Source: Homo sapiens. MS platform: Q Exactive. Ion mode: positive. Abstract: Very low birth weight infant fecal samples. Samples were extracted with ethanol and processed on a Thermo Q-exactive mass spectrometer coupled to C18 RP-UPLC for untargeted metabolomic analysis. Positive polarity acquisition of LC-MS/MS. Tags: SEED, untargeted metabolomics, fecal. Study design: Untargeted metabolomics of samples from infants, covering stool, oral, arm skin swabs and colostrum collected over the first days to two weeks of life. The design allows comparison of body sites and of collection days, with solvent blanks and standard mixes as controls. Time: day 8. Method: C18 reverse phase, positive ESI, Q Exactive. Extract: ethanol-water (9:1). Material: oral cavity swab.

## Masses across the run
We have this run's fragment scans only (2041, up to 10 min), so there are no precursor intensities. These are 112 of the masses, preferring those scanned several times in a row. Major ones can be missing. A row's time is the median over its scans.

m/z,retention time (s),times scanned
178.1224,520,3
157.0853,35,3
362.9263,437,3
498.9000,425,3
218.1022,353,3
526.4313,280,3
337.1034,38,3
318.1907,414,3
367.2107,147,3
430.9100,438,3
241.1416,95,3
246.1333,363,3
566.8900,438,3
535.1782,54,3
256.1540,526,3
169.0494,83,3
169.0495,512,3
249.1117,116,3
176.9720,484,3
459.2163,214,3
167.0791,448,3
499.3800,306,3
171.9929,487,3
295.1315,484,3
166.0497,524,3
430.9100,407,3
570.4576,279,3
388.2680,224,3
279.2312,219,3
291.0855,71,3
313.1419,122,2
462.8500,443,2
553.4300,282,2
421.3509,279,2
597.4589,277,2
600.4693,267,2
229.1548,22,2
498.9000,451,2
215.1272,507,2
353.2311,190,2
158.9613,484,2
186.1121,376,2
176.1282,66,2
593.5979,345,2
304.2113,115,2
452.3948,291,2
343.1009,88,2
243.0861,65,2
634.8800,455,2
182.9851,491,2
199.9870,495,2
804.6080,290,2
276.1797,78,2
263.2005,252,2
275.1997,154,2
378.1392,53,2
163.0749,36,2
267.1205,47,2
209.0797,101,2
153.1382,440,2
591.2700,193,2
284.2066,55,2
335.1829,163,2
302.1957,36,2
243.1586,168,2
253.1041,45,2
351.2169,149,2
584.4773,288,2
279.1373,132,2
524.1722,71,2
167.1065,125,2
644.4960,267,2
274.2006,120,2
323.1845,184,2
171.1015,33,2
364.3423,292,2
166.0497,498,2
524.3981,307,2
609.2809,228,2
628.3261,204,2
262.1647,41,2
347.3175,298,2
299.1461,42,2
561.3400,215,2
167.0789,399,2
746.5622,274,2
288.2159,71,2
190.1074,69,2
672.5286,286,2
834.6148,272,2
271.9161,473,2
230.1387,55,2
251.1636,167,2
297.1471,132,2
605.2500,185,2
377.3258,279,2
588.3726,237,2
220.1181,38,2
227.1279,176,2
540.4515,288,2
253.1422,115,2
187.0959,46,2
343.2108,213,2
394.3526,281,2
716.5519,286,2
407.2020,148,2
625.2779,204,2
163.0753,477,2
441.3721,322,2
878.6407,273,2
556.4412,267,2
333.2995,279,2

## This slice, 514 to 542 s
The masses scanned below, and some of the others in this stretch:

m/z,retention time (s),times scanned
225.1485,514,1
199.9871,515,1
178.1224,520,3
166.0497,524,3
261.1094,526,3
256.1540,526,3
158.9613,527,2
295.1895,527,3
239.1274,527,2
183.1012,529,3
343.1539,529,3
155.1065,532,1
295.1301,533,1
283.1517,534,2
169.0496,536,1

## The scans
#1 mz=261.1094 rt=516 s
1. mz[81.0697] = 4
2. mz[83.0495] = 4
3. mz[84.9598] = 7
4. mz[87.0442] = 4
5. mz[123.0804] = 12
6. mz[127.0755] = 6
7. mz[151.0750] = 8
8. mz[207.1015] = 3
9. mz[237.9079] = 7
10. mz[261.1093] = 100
Likely formula C13H18O4 ([M+Na]+, ion C13H18NaO4+). Likely class: Benzene and substituted derivatives. Another ion of the same compound would help confirm this.
Fragment ions:
  m/z 261.1093 precursor
  m/z 207.1015 C12H15O3+ (loss of CH3NaO)
  m/z 151.0750 C9H11O2+
  m/z 127.0755 C7H11O2+
  m/z 87.0442 C4H7O2+
  m/z 83.0495 C5H7O+
  m/z 81.0697 C6H9+

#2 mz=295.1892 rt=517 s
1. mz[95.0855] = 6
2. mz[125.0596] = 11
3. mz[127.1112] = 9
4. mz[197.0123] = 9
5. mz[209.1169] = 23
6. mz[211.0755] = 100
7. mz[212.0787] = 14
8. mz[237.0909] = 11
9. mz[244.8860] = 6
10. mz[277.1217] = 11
Likely formula C17H26O4 ([M+H]+, ion C17H27O4+). Much of the strong signal is not assigned to this ion.

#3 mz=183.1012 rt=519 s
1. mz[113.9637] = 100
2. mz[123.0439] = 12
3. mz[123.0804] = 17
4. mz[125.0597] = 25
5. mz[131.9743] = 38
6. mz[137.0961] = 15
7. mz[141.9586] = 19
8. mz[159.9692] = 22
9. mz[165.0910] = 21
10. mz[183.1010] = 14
Likely formula C10H14O3 ([M+H]+, ion C10H15O3+). Much of the strong signal is not assigned to this ion.

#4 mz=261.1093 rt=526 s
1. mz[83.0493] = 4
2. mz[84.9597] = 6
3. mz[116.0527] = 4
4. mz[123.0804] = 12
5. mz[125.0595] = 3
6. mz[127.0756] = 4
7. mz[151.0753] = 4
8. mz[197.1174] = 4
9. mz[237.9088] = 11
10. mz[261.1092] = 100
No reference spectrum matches. No formula scored well.

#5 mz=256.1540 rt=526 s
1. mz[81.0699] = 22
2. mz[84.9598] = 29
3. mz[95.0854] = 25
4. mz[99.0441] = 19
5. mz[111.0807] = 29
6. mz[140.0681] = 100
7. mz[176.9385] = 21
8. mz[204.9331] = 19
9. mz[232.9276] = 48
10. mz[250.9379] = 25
Tentative composition C13H22NO4+. Another ion of the same compound would help confirm this. Much of the strong signal is not assigned to this ion.

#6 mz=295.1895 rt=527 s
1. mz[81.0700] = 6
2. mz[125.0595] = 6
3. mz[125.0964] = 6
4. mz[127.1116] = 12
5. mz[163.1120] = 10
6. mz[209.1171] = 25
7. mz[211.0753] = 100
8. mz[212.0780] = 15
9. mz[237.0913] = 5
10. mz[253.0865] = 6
Likely formula C17H26O4 ([M+H]+, ion C17H27O4+). Much of the strong signal is not assigned to this ion.

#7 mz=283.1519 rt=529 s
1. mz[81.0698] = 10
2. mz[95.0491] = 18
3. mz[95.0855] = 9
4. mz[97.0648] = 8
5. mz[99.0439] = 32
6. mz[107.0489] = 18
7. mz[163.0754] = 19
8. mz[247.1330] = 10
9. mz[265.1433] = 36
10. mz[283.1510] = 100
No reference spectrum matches. Ranked ion formulas (unconfirmed): C15H23O5+, score 0.87. Assuming C15H23O5+: assigned ions: 265.1433 C15H21O4+, 247.1330 C15H19O3+, 163.0754 C10H11O2+, 107.0489 C7H7O+, 99.0439 C5H7O2+, 97.0648 C6H9O+, 95.0855 C7H11+, 95.0491 C6H7O+, 81.0698 C6H9+.

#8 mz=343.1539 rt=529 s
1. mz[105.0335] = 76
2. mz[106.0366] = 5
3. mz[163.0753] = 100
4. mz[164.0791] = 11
[M+H]+ of C20H22O5; best candidate, uncertain: Di(propylene glycol) dibenzoate, CC(COCC(C)OC(=O)c1ccccc1)OC(=O)c1ccccc1. Likely class: Benzene and substituted derivatives.
Fragment ions:
  m/z 163.0753 C10H11O2+
  m/z 105.0335 C7H5O+
Ranked candidates for C20H22O5 [M+H]+:
  Di(propylene glycol) dibenzoate, CC(COCC(C)OC(=O)c1ccccc1)OC(=O)c1ccccc1, p=61%
  2-(2-benzoyloxypropoxy)propyl benzoate, CC(COC(=O)c1ccccc1)OCC(C)OC(=O)c1ccccc1, p=11%
  3-(3-benzoyloxypropoxy)propyl benzoate, O=C(OCCCOCCCOC(=O)c1ccccc1)c1ccccc1, p=10%
  2-(1-benzoyloxypropan-2-yloxy)propyl benzoate, CC(COC(=O)c1ccccc1)OC(C)COC(=O)c1ccccc1, p=9%
  other, p=9%

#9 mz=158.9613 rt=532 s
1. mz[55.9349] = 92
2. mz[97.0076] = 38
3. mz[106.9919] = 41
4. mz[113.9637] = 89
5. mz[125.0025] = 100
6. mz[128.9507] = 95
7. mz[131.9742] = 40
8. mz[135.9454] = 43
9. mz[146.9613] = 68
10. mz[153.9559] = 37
Reads as salt cluster ion.

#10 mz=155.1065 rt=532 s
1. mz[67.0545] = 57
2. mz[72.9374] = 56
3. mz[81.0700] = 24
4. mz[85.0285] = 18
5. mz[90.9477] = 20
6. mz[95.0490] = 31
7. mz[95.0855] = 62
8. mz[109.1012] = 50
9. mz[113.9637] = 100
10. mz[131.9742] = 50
Ion formula C9H15O2+; adduct and structure open.
Fragment ions:
  m/z 109.1012 C8H13+ (loss of CH2O2)
  m/z 95.0855 C7H11+ (loss of C2H4O2)
  m/z 95.0490 C6H7O+ (loss of C3H8O)
  m/z 85.0285 C4H5O2+ (loss of C5H10)
  m/z 81.0700 C6H9+ (loss of C3H6O2)
  m/z 67.0545 C5H7+ (loss of C4H8O2)
Ranked candidates:
  5-pentyl-3H-furan-2-one, CCCCCC1=CCC(=O)O1 as [M+H]+, p=5%
  4-oxononanoic acid, CCCCCC(=O)CCC(=O)O as [M+H-H2O]+, p=5%
  other, p=90%

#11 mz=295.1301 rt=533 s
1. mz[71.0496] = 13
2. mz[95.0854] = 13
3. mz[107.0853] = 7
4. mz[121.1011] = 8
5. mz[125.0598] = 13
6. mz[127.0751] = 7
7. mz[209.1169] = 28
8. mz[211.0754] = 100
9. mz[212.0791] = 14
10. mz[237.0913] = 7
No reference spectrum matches. Ranked ion formulas (unconfirmed): C14H19N2O5+, score 0.22; C17H20NaO3+, score 0.09. Low-mass fragments fit 107.0853 C8H11+, 95.0854 C7H11+.

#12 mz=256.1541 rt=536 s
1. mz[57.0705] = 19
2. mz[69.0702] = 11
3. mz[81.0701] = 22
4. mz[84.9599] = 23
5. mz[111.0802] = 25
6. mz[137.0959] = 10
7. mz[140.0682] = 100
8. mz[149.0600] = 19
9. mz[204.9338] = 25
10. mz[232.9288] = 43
Tentative composition C13H22NO4+. Another ion of the same compound would help confirm this. Much of the strong signal is not assigned to this ion.

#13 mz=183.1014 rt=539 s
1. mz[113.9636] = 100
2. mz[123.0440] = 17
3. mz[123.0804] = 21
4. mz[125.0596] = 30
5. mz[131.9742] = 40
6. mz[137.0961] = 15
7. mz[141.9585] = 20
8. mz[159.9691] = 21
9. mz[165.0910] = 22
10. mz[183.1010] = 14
Likely formula C10H14O3 ([M+H]+, ion C10H15O3+). Much of the strong signal is not assigned to this ion.

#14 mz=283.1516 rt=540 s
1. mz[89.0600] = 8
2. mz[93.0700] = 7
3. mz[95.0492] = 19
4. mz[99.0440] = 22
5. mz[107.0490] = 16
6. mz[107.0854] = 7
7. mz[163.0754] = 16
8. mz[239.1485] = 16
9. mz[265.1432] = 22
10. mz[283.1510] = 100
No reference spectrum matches. Ranked ion formulas (unconfirmed): C15H23O5+, score 0.76. Assuming C15H23O5+: assigned ions: 265.1432 C15H21O4+, 163.0754 C10H11O2+, 107.0854 C8H11+, 107.0490 C7H7O+, 99.0440 C5H7O2+, 95.0492 C6H7O+, 93.0700 C7H9+, 89.0600 C4H9O2+.

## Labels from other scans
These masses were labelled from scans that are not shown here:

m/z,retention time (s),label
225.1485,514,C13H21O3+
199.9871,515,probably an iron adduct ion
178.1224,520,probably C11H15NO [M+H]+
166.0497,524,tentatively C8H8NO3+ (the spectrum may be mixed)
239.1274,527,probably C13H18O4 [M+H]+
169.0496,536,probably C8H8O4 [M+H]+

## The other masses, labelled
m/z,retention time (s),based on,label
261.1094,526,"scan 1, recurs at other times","probably C13H18O4 [M+Na]+ (perhaps background, or a peak's tail)"
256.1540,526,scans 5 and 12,tentatively C13H22NO4+ (the spectrum may be mixed)
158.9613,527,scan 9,probably a salt cluster ion
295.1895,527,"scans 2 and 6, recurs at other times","probably C17H26O4 [M+H]+ (the spectrum may be mixed) (perhaps background, or a peak's tail)"
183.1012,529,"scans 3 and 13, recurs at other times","probably C10H14O3 [M+H]+ (the spectrum may be mixed) (perhaps background, or a peak's tail)"
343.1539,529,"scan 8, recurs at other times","tentatively Di(propylene glycol) dibenzoate, C20H22O5 [M+H]+, usually a lab contaminant (perhaps background, or a peak's tail)"
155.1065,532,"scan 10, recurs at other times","C9H15O2+ (perhaps background, or a peak's tail)"
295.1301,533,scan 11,unknown
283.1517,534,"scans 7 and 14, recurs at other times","unknown (perhaps background, or a peak's tail)"